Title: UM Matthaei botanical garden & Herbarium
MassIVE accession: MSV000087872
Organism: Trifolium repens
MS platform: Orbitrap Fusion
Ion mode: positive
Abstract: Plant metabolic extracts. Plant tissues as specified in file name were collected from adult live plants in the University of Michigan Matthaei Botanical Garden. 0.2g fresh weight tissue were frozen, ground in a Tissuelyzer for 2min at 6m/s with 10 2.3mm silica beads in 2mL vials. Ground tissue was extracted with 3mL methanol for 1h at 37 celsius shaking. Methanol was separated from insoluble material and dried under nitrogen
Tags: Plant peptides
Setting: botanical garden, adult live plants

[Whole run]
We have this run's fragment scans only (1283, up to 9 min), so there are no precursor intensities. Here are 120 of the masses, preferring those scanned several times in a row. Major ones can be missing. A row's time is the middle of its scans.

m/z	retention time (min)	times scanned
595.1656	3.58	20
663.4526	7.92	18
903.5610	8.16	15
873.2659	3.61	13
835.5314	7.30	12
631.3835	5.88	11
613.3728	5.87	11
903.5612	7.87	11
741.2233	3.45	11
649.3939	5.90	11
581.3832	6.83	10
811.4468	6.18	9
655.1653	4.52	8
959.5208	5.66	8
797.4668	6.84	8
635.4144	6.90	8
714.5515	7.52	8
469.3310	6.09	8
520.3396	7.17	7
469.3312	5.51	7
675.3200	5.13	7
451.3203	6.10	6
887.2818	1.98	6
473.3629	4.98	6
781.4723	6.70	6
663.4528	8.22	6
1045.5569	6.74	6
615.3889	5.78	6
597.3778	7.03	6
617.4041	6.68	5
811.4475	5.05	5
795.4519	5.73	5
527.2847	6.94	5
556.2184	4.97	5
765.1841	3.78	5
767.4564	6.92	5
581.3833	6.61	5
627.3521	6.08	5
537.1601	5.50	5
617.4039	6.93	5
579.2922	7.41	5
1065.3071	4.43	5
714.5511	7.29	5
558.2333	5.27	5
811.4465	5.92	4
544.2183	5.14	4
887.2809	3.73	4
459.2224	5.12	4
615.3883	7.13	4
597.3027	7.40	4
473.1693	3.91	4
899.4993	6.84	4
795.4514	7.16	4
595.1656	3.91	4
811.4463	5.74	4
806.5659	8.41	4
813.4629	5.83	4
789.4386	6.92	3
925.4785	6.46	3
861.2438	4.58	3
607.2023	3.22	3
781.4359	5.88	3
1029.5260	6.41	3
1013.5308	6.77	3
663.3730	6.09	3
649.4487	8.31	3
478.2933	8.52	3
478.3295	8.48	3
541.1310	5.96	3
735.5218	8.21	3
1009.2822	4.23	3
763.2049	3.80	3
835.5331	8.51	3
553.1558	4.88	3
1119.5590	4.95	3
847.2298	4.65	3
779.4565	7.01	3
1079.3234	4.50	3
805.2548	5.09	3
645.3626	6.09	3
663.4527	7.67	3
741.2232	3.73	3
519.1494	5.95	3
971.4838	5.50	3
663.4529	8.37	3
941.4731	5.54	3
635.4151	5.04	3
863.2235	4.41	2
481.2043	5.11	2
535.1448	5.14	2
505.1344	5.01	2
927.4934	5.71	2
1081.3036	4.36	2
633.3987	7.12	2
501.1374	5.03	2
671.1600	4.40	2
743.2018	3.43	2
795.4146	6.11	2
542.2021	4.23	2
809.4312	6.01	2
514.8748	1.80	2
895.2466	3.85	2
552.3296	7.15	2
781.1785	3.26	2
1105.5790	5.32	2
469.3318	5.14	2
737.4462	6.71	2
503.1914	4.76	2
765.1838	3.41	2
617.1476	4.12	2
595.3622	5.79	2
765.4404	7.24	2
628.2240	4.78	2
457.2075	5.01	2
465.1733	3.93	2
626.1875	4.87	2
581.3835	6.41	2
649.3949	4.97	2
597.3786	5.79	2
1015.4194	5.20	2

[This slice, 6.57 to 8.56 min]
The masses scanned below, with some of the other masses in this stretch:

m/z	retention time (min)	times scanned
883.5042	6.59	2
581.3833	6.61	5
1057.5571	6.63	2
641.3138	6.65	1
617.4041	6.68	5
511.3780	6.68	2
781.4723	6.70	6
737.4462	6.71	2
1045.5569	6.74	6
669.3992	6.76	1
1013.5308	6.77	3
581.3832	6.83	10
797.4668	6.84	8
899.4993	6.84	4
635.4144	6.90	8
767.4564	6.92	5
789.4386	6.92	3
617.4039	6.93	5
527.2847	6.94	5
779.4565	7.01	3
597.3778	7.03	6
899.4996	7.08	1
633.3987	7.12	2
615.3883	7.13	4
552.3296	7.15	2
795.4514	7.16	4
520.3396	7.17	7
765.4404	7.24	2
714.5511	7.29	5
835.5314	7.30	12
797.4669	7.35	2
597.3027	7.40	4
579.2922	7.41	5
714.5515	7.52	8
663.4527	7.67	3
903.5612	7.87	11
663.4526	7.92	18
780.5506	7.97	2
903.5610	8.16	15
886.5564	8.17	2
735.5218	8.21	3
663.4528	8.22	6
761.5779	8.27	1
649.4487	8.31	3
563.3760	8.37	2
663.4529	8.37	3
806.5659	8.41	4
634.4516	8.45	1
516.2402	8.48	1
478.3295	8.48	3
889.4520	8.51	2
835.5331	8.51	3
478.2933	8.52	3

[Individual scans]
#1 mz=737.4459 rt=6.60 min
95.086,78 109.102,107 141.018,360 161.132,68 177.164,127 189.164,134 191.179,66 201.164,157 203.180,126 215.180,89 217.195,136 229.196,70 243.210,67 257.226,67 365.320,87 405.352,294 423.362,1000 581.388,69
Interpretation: Likely formula C40H64O12 ([M+H]+, ion C40H65O12+).
Assigned peaks:
- m/z 95.086 C7H11+
- m/z 109.102 C8H13+
- m/z 141.018 C6H5O4+
- m/z 161.132 C12H17+
- m/z 177.164 C13H21+
- m/z 189.164 C14H21+
- m/z 191.179 C14H23+
- m/z 201.164 C15H21+
- m/z 203.180 C15H23+
- m/z 215.180 C16H23+
- m/z 217.195 C16H25+
- m/z 229.196 C17H25+
- m/z 243.210 C18H27+
- m/z 257.226 C19H29+
- m/z 365.320 C27H41+
- m/z 405.352 C30H45+
- m/z 423.362 C30H47O+
- m/z 581.388 C29H57O11+

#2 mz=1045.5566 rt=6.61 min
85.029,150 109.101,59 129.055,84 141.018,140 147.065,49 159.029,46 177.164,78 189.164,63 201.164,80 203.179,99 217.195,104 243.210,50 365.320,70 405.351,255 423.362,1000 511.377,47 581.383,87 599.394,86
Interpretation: Likely formula C52H84O21 ([M+H]+, ion C52H85O21+).
Assigned peaks:
- m/z 85.029 C4H5O2+
- m/z 109.101 C8H13+
- m/z 129.055 C6H9O3+
- m/z 141.018 C6H5O4+
- m/z 147.065 C6H11O4+
- m/z 159.029 C6H7O5+
- m/z 177.164 C13H21+
- m/z 189.164 C14H21+
- m/z 201.164 C15H21+
- m/z 203.179 C15H23+
- m/z 217.195 C16H25+
- m/z 243.210 C18H27+
- m/z 365.320 C27H41+
- m/z 405.351 C30H45+
- m/z 423.362 C30H47O+
- m/z 511.377 C33H51O4+
- m/z 581.383 C36H53O6+
- m/z 599.394 C36H55O7+

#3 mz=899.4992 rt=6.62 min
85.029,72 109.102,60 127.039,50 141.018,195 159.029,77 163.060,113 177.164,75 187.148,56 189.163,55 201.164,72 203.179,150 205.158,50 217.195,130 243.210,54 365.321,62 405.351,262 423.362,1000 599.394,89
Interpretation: Likely formula C46H74O17 ([M+H]+, ion C46H75O17+).
Assigned peaks:
- m/z 85.029 C4H5O2+
- m/z 109.102 C8H13+
- m/z 127.039 C6H7O3+
- m/z 141.018 C6H5O4+
- m/z 159.029 C6H7O5+
- m/z 163.060 C6H11O5+
- m/z 177.164 C13H21+
- m/z 187.148 C14H19+
- m/z 189.163 C14H21+
- m/z 201.164 C15H21+
- m/z 203.179 C15H23+
- m/z 205.158 C14H21O+
- m/z 217.195 C16H25+
- m/z 243.210 C18H27+
- m/z 365.321 C27H41+
- m/z 405.351 C30H45+
- m/z 423.362 C30H47O+
- m/z 599.394 C36H55O7+

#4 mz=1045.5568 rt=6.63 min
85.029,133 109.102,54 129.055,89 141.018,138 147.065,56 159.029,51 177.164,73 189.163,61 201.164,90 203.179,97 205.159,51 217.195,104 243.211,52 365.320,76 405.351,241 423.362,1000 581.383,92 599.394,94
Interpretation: Likely formula C52H84O21 ([M+H]+, ion C52H85O21+).
Assigned peaks:
- m/z 85.029 C4H5O2+
- m/z 109.102 C8H13+
- m/z 129.055 C6H9O3+
- m/z 141.018 C6H5O4+
- m/z 147.065 C6H11O4+
- m/z 159.029 C6H7O5+
- m/z 177.164 C13H21+
- m/z 189.163 C14H21+
- m/z 201.164 C15H21+
- m/z 203.179 C15H23+
- m/z 205.159 C14H21O+
- m/z 217.195 C16H25+
- m/z 243.211 C18H27+
- m/z 365.320 C27H41+
- m/z 405.351 C30H45+
- m/z 423.362 C30H47O+
- m/z 581.383 C36H53O6+
- m/z 599.394 C36H55O7+

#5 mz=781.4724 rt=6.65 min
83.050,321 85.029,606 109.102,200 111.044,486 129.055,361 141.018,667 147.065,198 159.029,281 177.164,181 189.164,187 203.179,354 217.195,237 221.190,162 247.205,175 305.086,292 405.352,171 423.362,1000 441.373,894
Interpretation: Likely formula C42H68O13 ([M+H]+, ion C42H69O13+).
Assigned peaks:
- m/z 83.050 C5H7O+
- m/z 85.029 C4H5O2+
- m/z 109.102 C8H13+
- m/z 111.044 C6H7O2+
- m/z 129.055 C6H9O3+
- m/z 141.018 C6H5O4+
- m/z 147.065 C6H11O4+
- m/z 159.029 C6H7O5+
- m/z 177.164 C13H21+
- m/z 189.164 C14H21+
- m/z 203.179 C15H23+
- m/z 217.195 C16H25+
- m/z 221.190 C15H25O+
- m/z 247.205 C17H27O+
- m/z 305.086 C12H17O9+
- m/z 405.352 C30H45+
- m/z 423.362 C30H47O+
- m/z 441.373 C30H49O2+

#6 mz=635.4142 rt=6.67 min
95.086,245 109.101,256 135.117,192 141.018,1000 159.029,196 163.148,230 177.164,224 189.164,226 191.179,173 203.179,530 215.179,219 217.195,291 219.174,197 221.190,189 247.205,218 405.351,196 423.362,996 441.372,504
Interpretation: Likely formula C36H58O9 ([M+H]+, ion C36H59O9+).
Assigned peaks:
- m/z 95.086 C7H11+
- m/z 109.101 C8H13+
- m/z 135.117 C10H15+
- m/z 141.018 C6H5O4+
- m/z 159.029 C6H7O5+
- m/z 163.148 C12H19+
- m/z 177.164 C13H21+
- m/z 189.164 C14H21+
- m/z 191.179 C14H23+
- m/z 203.179 C15H23+
- m/z 215.179 C16H23+
- m/z 217.195 C16H25+
- m/z 219.174 C15H23O+
- m/z 221.190 C15H25O+
- m/z 247.205 C17H27O+
- m/z 405.351 C30H45+
- m/z 423.362 C30H47O+
- m/z 441.372 C30H49O2+
Chance of each structure for C36H58O9 [M+H]+:
- soyasapogenol B 3-O-beta-glucuronide, CC1(C)CC(O)C2(C)CCC3(C)C(=CCC4C5(C)CCC(OC6OC(C(=O)O)C(O)C(O)C6O)C(C)(CO)C5CCC43C)C2C1: 0.17
- other: 0.83

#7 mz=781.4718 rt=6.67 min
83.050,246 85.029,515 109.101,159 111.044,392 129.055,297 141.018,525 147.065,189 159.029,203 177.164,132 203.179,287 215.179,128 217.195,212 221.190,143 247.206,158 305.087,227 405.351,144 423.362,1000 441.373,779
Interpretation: Likely formula C42H68O13 ([M+H]+, ion C42H69O13+). Class: Prenol lipids.
Assigned peaks:
- m/z 83.050 C5H7O+
- m/z 85.029 C4H5O2+
- m/z 109.101 C8H13+
- m/z 111.044 C6H7O2+
- m/z 129.055 C6H9O3+
- m/z 141.018 C6H5O4+
- m/z 147.065 C6H11O4+
- m/z 159.029 C6H7O5+
- m/z 177.164 C13H21+
- m/z 203.179 C15H23+
- m/z 215.179 C16H23+
- m/z 217.195 C16H25+
- m/z 221.190 C15H25O+
- m/z 247.206 C17H27O+
- m/z 305.087 C12H17O9+
- m/z 405.351 C30H45+
- m/z 423.362 C30H47O+
- m/z 441.373 C30H49O2+

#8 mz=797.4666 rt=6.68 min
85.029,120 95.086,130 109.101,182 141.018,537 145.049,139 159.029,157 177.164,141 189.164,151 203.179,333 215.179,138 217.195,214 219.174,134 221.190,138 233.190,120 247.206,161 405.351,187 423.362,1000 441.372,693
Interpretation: [M+H]+ of C42H68O14; a weak lead is Soyasaponin III, CC1(C)CC(O)C2(C)CCC3(C)C(=CCC4C5(C)CCC(OC6OC(C(=O)O)C(O)C(O)C6OC6OC(CO)C(O)C(O)C6O)C(C)(CO)C5CCC43C)C2C1 or something close to it.
Assigned peaks:
- m/z 85.029 C4H5O2+
- m/z 95.086 C7H11+
- m/z 109.101 C8H13+
- m/z 141.018 C6H5O4+
- m/z 145.049 C6H9O4+
- m/z 159.029 C6H7O5+
- m/z 177.164 C13H21+
- m/z 189.164 C14H21+
- m/z 203.179 C15H23+
- m/z 215.179 C16H23+
- m/z 217.195 C16H25+
- m/z 219.174 C15H23O+
- m/z 221.190 C15H25O+
- m/z 233.190 C16H25O+
- m/z 247.206 C17H27O+
- m/z 405.351 C30H45+
- m/z 423.362 C30H47O+
- m/z 441.372 C30H49O2+
Chance of each structure for C42H68O14 [M+H]+:
- Soyasaponin III, CC1(C)CC(O)C2(C)CCC3(C)C(=CCC4C5(C)CCC(OC6OC(C(=O)O)C(O)C(O)C6OC6OC(CO)C(O)C(O)C6O)C(C)(CO)C5CCC43C)C2C1: 0.29
- other: 0.71

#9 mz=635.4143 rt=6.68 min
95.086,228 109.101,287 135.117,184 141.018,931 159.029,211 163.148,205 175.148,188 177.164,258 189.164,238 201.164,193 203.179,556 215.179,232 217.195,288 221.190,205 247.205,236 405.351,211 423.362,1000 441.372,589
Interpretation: Likely formula C36H58O9 ([M+H]+, ion C36H59O9+).
Assigned peaks:
- m/z 95.086 C7H11+
- m/z 109.101 C8H13+
- m/z 135.117 C10H15+
- m/z 141.018 C6H5O4+
- m/z 159.029 C6H7O5+
- m/z 163.148 C12H19+
- m/z 175.148 C13H19+
- m/z 177.164 C13H21+
- m/z 189.164 C14H21+
- m/z 201.164 C15H21+
- m/z 203.179 C15H23+
- m/z 215.179 C16H23+
- m/z 217.195 C16H25+
- m/z 221.190 C15H25O+
- m/z 247.205 C17H27O+
- m/z 405.351 C30H45+
- m/z 423.362 C30H47O+
- m/z 441.372 C30H49O2+
Chance of each structure for C36H58O9 [M+H]+:
- soyasapogenol B 3-O-beta-glucuronide, CC1(C)CC(O)C2(C)CCC3(C)C(=CCC4C5(C)CCC(OC6OC(C(=O)O)C(O)C(O)C6O)C(C)(CO)C5CCC43C)C2C1: 0.17
- other: 0.83

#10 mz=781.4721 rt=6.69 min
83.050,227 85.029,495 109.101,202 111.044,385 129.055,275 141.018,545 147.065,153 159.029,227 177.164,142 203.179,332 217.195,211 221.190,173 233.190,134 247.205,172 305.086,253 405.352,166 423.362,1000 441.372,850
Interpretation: Likely formula C42H68O13 ([M+H]+, ion C42H69O13+).
Assigned peaks:
- m/z 83.050 C5H7O+
- m/z 85.029 C4H5O2+
- m/z 109.101 C8H13+
- m/z 111.044 C6H7O2+
- m/z 129.055 C6H9O3+
- m/z 141.018 C6H5O4+
- m/z 147.065 C6H11O4+
- m/z 159.029 C6H7O5+
- m/z 177.164 C13H21+
- m/z 203.179 C15H23+
- m/z 217.195 C16H25+
- m/z 221.190 C15H25O+
- m/z 233.190 C16H25O+
- m/z 247.205 C17H27O+
- m/z 305.086 C12H17O9+
- m/z 405.352 C30H45+
- m/z 423.362 C30H47O+
- m/z 441.372 C30H49O2+

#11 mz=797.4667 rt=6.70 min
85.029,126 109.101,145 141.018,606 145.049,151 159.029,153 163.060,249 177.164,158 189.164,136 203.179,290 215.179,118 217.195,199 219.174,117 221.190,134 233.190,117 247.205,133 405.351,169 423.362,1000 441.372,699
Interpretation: [M+H]+ of C42H68O14; a weak lead is Soyasaponin III, CC1(C)CC(O)C2(C)CCC3(C)C(=CCC4C5(C)CCC(OC6OC(C(=O)O)C(O)C(O)C6OC6OC(CO)C(O)C(O)C6O)C(C)(CO)C5CCC43C)C2C1 or something close to it.
Assigned peaks:
- m/z 85.029 C4H5O2+
- m/z 109.101 C8H13+
- m/z 141.018 C6H5O4+
- m/z 145.049 C6H9O4+
- m/z 159.029 C6H7O5+
- m/z 163.060 C6H11O5+
- m/z 177.164 C13H21+
- m/z 189.164 C14H21+
- m/z 203.179 C15H23+
- m/z 215.179 C16H23+
- m/z 217.195 C16H25+
- m/z 219.174 C15H23O+
- m/z 221.190 C15H25O+
- m/z 233.190 C16H25O+
- m/z 247.205 C17H27O+
- m/z 405.351 C30H45+
- m/z 423.362 C30H47O+
- m/z 441.372 C30H49O2+
Chance of each structure for C42H68O14 [M+H]+:
- Soyasaponin III, CC1(C)CC(O)C2(C)CCC3(C)C(=CCC4C5(C)CCC(OC6OC(C(=O)O)C(O)C(O)C6OC6OC(CO)C(O)C(O)C6O)C(C)(CO)C5CCC43C)C2C1: 0.29
- other: 0.71

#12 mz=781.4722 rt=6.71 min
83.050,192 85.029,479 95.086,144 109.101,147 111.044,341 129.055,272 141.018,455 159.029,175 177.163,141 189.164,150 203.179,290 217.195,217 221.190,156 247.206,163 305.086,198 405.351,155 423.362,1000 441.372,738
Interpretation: Likely formula C42H68O13 ([M+H]+, ion C42H69O13+).
Assigned peaks:
- m/z 83.050 C5H7O+
- m/z 85.029 C4H5O2+
- m/z 95.086 C7H11+
- m/z 109.101 C8H13+
- m/z 111.044 C6H7O2+
- m/z 129.055 C6H9O3+
- m/z 141.018 C6H5O4+
- m/z 159.029 C6H7O5+
- m/z 177.163 C13H21+
- m/z 189.164 C14H21+
- m/z 203.179 C15H23+
- m/z 217.195 C16H25+
- m/z 221.190 C15H25O+
- m/z 247.206 C17H27O+
- m/z 305.086 C12H17O9+
- m/z 405.351 C30H45+
- m/z 423.362 C30H47O+
- m/z 441.372 C30H49O2+

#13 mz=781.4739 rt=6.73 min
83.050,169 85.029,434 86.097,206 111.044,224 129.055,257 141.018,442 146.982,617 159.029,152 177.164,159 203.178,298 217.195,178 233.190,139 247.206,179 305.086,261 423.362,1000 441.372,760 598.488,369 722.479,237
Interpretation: Fragments with one fitting formula: 129.055 C6H9O3+, 111.044 C6H7O2+, 86.097 C5H12N+, 85.029 C4H5O2+, 83.050 C5H7O+.

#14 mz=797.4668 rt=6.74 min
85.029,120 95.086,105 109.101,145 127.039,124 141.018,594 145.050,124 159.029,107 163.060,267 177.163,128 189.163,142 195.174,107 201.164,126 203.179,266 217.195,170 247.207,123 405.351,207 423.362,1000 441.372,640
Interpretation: [M+H]+ of C42H68O14; a weak lead is Soyasaponin III, CC1(C)CC(O)C2(C)CCC3(C)C(=CCC4C5(C)CCC(OC6OC(C(=O)O)C(O)C(O)C6OC6OC(CO)C(O)C(O)C6O)C(C)(CO)C5CCC43C)C2C1 or something close to it. Class: Prenol lipids.
Assigned peaks:
- m/z 85.029 C4H5O2+
- m/z 95.086 C7H11+
- m/z 109.101 C8H13+
- m/z 127.039 C6H7O3+
- m/z 141.018 C6H5O4+
- m/z 145.050 C6H9O4+
- m/z 159.029 C6H7O5+
- m/z 163.060 C6H11O5+
- m/z 177.163 C13H21+
- m/z 189.163 C14H21+
- m/z 195.174 C13H23O+
- m/z 201.164 C15H21+
- m/z 203.179 C15H23+
- m/z 217.195 C16H25+
- m/z 247.207 C17H27O+
- m/z 405.351 C30H45+
- m/z 423.362 C30H47O+
- m/z 441.372 C30H49O2+

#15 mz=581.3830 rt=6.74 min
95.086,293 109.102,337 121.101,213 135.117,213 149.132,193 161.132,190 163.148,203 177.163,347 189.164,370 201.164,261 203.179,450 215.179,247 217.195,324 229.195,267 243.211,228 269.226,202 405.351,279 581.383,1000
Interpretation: Ion formula probably C36H53O6+.
Assigned peaks:
- m/z 95.086 C7H11+
- m/z 109.102 C8H13+
- m/z 121.101 C9H13+
- m/z 135.117 C10H15+
- m/z 149.132 C11H17+
- m/z 161.132 C12H17+
- m/z 163.148 C12H19+
- m/z 177.163 C13H21+
- m/z 189.164 C14H21+
- m/z 201.164 C15H21+
- m/z 203.179 C15H23+
- m/z 215.179 C16H23+
- m/z 217.195 C16H25+
- m/z 229.195 C17H25+
- m/z 243.211 C18H27+
- m/z 269.226 C20H29+
- m/z 405.351 C30H45+
- m/z 581.383 precursor

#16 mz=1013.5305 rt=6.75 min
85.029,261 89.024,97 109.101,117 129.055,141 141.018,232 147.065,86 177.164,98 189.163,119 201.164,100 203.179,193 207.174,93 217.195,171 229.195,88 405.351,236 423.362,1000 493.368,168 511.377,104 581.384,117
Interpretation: Ion formula C51H81O20+; adduct and structure open.
Assigned peaks:
- m/z 85.029 C4H5O2+
- m/z 89.024 C3H5O3+
- m/z 109.101 C8H13+
- m/z 129.055 C6H9O3+
- m/z 141.018 C6H5O4+
- m/z 147.065 C6H11O4+
- m/z 177.164 C13H21+
- m/z 189.163 C14H21+
- m/z 201.164 C15H21+
- m/z 203.179 C15H23+
- m/z 207.174 C14H23O+
- m/z 217.195 C16H25+
- m/z 229.195 C17H25+
- m/z 405.351 C30H45+
- m/z 423.362 C30H47O+
- m/z 493.368 C33H49O3+
- m/z 511.377 C33H51O4+
- m/z 581.384 C36H53O6+
Chance of each structure for C51H80O20 [M+H]+:
- CC1OC(OC2C(OC3C(OC4CCC5(C)C(CCC6(C)C5CC=C5C7CC(C)(C)CC(OC=CC(=O)O)C7(C)CCC56C)C4(C)CO)OC(C(=O)O)C(O)C3O)OC(CO)C(O)C2O)C(O)C(O)C1O: 0.20
- other: 0.80

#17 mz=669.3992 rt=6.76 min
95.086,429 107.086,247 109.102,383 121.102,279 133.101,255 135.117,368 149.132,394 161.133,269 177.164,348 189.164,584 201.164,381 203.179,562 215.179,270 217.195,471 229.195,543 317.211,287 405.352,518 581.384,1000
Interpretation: Tentative formulas, best first: C39H57O9+ 0.67; C32H62O12P+ 0.10. The first would be C39H56O9 as [M+H]+. If C39H57O9+: fragment formulas: 581.384 C36H53O6+, 405.352 C30H45+, 317.211 C20H29O3+, 229.195 C17H25+, 217.195 C16H25+, 215.179 C16H23+, 203.179 C15H23+, 201.164 C15H21+, 189.164 C14H21+, 177.164 C13H21+, 161.133 C12H17+, 149.132 C11H17+, 135.117 C10H15+, 133.101 C10H13+, 121.102 C9H13+, 109.102 C8H13+, 107.086 C8H11+, 95.086 C7H11+.

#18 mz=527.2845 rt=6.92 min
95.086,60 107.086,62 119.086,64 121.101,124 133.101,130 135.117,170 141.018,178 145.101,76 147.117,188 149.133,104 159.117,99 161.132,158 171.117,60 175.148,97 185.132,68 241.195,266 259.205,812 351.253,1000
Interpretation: Ion formula C27H43O10+; adduct and structure open.
Assigned peaks:
- m/z 95.086 C7H11+
- m/z 107.086 C8H11+
- m/z 119.086 C9H11+
- m/z 121.101 C9H13+
- m/z 133.101 C10H13+
- m/z 135.117 C10H15+
- m/z 141.018 C6H5O4+
- m/z 145.101 C11H13+
- m/z 147.117 C11H15+
- m/z 149.133 C11H17+
- m/z 159.117 C12H15+
- m/z 161.132 C12H17+
- m/z 171.117 C13H15+
- m/z 175.148 C13H19+
- m/z 185.132 C14H17+
- m/z 241.195 C18H25+
- m/z 259.205 C18H27O+
- m/z 351.253 C21H35O4+

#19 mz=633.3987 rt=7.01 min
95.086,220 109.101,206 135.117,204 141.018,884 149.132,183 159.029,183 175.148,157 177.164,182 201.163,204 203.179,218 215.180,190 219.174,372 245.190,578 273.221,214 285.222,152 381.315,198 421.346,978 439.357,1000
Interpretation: Ion formula C36H57O9+; adduct and structure open.
Assigned peaks:
- m/z 95.086 C7H11+
- m/z 109.101 C8H13+
- m/z 135.117 C10H15+
- m/z 141.018 C6H5O4+
- m/z 149.132 C11H17+
- m/z 159.029 C6H7O5+
- m/z 175.148 C13H19+
- m/z 177.164 C13H21+
- m/z 201.163 C15H21+
- m/z 203.179 C15H23+
- m/z 215.180 C16H23+
- m/z 219.174 C15H23O+
- m/z 245.190 C17H25O+
- m/z 273.221 C19H29O+
- m/z 285.222 C20H29O+
- m/z 381.315 C27H41O+
- m/z 421.346 C30H45O+
- m/z 439.357 C30H47O2+

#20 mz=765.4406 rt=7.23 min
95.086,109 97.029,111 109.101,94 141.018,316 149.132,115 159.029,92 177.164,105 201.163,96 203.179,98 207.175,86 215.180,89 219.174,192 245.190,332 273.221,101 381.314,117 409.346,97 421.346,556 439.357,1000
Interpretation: [M+H]+ of C41H64O13; a weak lead is CC1(C)CC(=O)C2(C)CCC3(C)C(=CCC4C5(C)CCC(OC6OC(C(=O)O)C(O)C(O)C6OC6OCC(O)C(O)C6O)C(C)(CO)C5CCC43C)C2C1 or something close to it. Class: Prenol lipids.
Assigned peaks:
- m/z 95.086 C7H11+
- m/z 97.029 C5H5O2+
- m/z 109.101 C8H13+
- m/z 141.018 C6H5O4+
- m/z 149.132 C11H17+
- m/z 159.029 C6H7O5+
- m/z 177.164 C13H21+
- m/z 201.163 C15H21+
- m/z 203.179 C15H23+
- m/z 207.175 C14H23O+
- m/z 215.180 C16H23+
- m/z 219.174 C15H23O+
- m/z 245.190 C17H25O+
- m/z 273.221 C19H29O+
- m/z 381.314 C27H41O+
- m/z 409.346 C29H45O+
- m/z 421.346 C30H45O+
- m/z 439.357 C30H47O2+

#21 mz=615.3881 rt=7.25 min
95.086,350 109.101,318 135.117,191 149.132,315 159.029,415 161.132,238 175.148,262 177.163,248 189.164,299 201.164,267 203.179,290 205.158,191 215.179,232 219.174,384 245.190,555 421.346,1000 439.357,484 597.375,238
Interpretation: Ion formula C36H55O8+; adduct and structure open.
Assigned peaks:
- m/z 95.086 C7H11+
- m/z 109.101 C8H13+
- m/z 135.117 C10H15+
- m/z 149.132 C11H17+
- m/z 159.029 C6H7O5+
- m/z 161.132 C12H17+
- m/z 175.148 C13H19+
- m/z 177.163 C13H21+
- m/z 189.164 C14H21+
- m/z 201.164 C15H21+
- m/z 203.179 C15H23+
- m/z 205.158 C14H21O+
- m/z 215.179 C16H23+
- m/z 219.174 C15H23O+
- m/z 245.190 C17H25O+
- m/z 421.346 C30H45O+
- m/z 439.357 C30H47O2+

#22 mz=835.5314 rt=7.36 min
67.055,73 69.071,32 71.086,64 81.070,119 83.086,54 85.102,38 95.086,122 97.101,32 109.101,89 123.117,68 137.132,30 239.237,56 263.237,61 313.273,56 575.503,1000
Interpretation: Likely formula C43H79O13P ([M+H]+, ion C43H80O13P+). Class: Glycerophospholipids.
Assigned peaks:
- m/z 67.055 C5H7+
- m/z 71.086 C5H11+
- m/z 81.070 C6H9+
- m/z 83.086 C6H11+
- m/z 95.086 C7H11+
- m/z 109.101 C8H13+
- m/z 123.117 C9H15+
- m/z 239.237 C16H31O+
- m/z 263.237 C18H31O+
- m/z 313.273 C19H37O3+
- m/z 575.503 C37H67O4+

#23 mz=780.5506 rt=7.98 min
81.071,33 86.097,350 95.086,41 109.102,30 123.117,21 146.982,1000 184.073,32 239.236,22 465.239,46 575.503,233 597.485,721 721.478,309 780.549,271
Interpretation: Likely formula C42H80NO8P ([M+Na]+, ion C42H80NNaO8P+). Class: Glycerophospholipids.
Assigned peaks:
- m/z 86.097 C5H12N+
- m/z 95.086 C7H11+
- m/z 146.982 C2H5NaO4P+
- m/z 465.239 C23H39NaO6P+
- m/z 721.478 C39H71NaO8P+ (C3H9N lost)
- m/z 780.549 precursor

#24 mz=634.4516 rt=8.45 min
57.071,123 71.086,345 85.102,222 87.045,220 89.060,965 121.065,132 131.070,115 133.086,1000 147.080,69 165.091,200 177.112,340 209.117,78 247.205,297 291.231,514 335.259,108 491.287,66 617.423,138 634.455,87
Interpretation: [M+NH4]+, C33H60O10, CCCCCCCCCc1ccc(OCCOCCOCCOCCOCCOCCOCCOCCOCCO)cc1, Nonoxynol-9 [level 2]. Compound class: Phenol ethers.
Assigned peaks:
- m/z 57.071 C4H9+
- m/z 71.086 C5H11+
- m/z 85.102 C6H13+
- m/z 87.045 C4H7O2+
- m/z 89.060 C4H9O2+
- m/z 121.065 C8H9O+
- m/z 131.070 C6H11O3+
- m/z 133.086 C6H13O3+
- m/z 147.080 C10H11O+
- m/z 165.091 C10H13O2+
- m/z 177.112 C8H17O4+
- m/z 209.117 C12H17O3+
- m/z 247.205 C17H27O+
- m/z 291.231 C19H31O2+
- m/z 335.259 C21H35O3+
- m/z 491.287 C24H43O10+
- m/z 617.423 C33H61O10+ (NH3 lost)
- m/z 634.455 precursor

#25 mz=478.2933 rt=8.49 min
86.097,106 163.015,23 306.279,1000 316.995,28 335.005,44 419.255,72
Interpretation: [M+H]+ of C23H44NO7P; a weak lead is GP-NAE 18:2, CCCCCC=CCC=CCCCCCCCC(=O)NCCOP(=O)(O)OCC(O)CO or something close to it. Class: Glycerophospholipids.
Assigned peaks:
- m/z 86.097 C5H12N+
- m/z 306.279 C20H36NO+
- m/z 419.255 C21H40O6P+ (C2H5NO lost)

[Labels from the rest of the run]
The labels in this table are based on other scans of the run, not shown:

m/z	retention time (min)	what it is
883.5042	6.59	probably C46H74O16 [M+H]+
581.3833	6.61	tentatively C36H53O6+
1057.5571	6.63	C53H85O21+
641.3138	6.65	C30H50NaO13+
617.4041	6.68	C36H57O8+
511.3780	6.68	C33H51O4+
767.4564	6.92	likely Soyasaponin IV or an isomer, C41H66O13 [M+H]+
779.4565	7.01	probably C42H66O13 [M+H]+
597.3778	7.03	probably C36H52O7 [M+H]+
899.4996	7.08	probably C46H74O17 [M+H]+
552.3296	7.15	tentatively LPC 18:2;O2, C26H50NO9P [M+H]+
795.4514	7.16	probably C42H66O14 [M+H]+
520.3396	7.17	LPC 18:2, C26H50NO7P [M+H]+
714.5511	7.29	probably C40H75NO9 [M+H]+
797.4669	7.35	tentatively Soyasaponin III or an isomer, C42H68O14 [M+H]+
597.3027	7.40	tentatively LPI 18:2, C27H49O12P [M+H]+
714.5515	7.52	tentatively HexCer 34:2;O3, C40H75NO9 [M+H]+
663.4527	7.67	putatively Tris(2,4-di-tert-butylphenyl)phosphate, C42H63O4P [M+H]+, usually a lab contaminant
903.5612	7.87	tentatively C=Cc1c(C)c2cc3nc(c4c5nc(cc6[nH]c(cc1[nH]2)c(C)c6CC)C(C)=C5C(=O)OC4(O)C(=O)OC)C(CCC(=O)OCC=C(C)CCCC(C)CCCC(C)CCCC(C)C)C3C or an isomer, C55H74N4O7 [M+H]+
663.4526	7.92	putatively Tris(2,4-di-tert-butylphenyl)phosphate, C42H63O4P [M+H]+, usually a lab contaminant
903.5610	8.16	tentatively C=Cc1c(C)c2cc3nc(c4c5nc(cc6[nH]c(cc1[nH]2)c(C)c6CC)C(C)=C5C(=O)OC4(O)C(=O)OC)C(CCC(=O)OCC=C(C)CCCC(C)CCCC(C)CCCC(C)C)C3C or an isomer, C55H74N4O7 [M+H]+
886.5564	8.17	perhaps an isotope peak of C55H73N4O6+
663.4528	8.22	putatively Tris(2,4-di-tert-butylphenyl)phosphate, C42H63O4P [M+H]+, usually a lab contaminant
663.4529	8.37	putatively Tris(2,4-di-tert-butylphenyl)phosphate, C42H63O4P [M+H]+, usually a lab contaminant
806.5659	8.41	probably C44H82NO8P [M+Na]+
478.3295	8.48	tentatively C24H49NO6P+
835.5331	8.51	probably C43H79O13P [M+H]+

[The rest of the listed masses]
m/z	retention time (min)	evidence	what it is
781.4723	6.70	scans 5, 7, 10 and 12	probably C42H68O13 [M+H]+
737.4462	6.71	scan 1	probably C40H64O12 [M+H]+
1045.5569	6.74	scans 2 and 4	probably C52H84O21 [M+H]+
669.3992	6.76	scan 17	unknown
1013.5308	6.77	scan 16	C51H81O20+
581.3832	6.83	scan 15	tentatively C36H53O6+
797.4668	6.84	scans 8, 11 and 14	tentatively Soyasaponin III or an isomer, C42H68O14 [M+H]+
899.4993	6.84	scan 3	probably C46H74O17 [M+H]+
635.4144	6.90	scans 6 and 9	probably C36H58O9 [M+H]+
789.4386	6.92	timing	probably [M+Na]+ of the molecule that gives 767.4564 (likely Soyasaponin IV or an isomer)
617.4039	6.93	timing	probably [M+H-H2O]+ of the molecule that gives 635.4144 (C36H58O9)
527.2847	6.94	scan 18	C27H43O10+
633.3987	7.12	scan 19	C36H57O9+
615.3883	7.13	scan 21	C36H55O8+
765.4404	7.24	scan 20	tentatively CC1(C)CC(=O)C2(C)CCC3(C)C(=CCC4C5(C)CCC(OC6OC(C(=O)O)C(O)C(O)C6OC6OCC(O)C(O)C6O)C(C)(CO)C5CCC43C)C2C1 or an isomer, C41H64O13 [M+H]+
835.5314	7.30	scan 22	probably C43H79O13P [M+H]+
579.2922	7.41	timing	probably [M+H-H2O]+ of the molecule that gives 597.3027 (tentatively LPI 18:2)
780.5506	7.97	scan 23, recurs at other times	probably C42H80NO8P [M+Na]+ (perhaps background, or a peak's tail)
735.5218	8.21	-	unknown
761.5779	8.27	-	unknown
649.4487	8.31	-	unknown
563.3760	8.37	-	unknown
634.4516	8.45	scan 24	putatively Nonoxynol-9, C33H60O10 [M+NH4]+, usually a lab contaminant
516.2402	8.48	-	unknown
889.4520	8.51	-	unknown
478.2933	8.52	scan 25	tentatively GP-NAE 18:2 or an isomer, C23H44NO7P [M+H]+

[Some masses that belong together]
- At 6.90 min, 2 masses probably come from one molecule, C36H58O9: 635.4144 [M+H]+ and 617.4039 [M+H-H2O]+.
- At 6.92 min, 2 masses probably come from one molecule, likely Soyasaponin IV or an isomer (C41H66O13): 767.4564 [M+H]+ and 789.4386 [M+Na]+.
- At 7.40 min, 2 masses probably come from one molecule, tentatively LPI 18:2 (C27H49O12P): 597.3027 [M+H]+ and 579.2922 [M+H-H2O]+.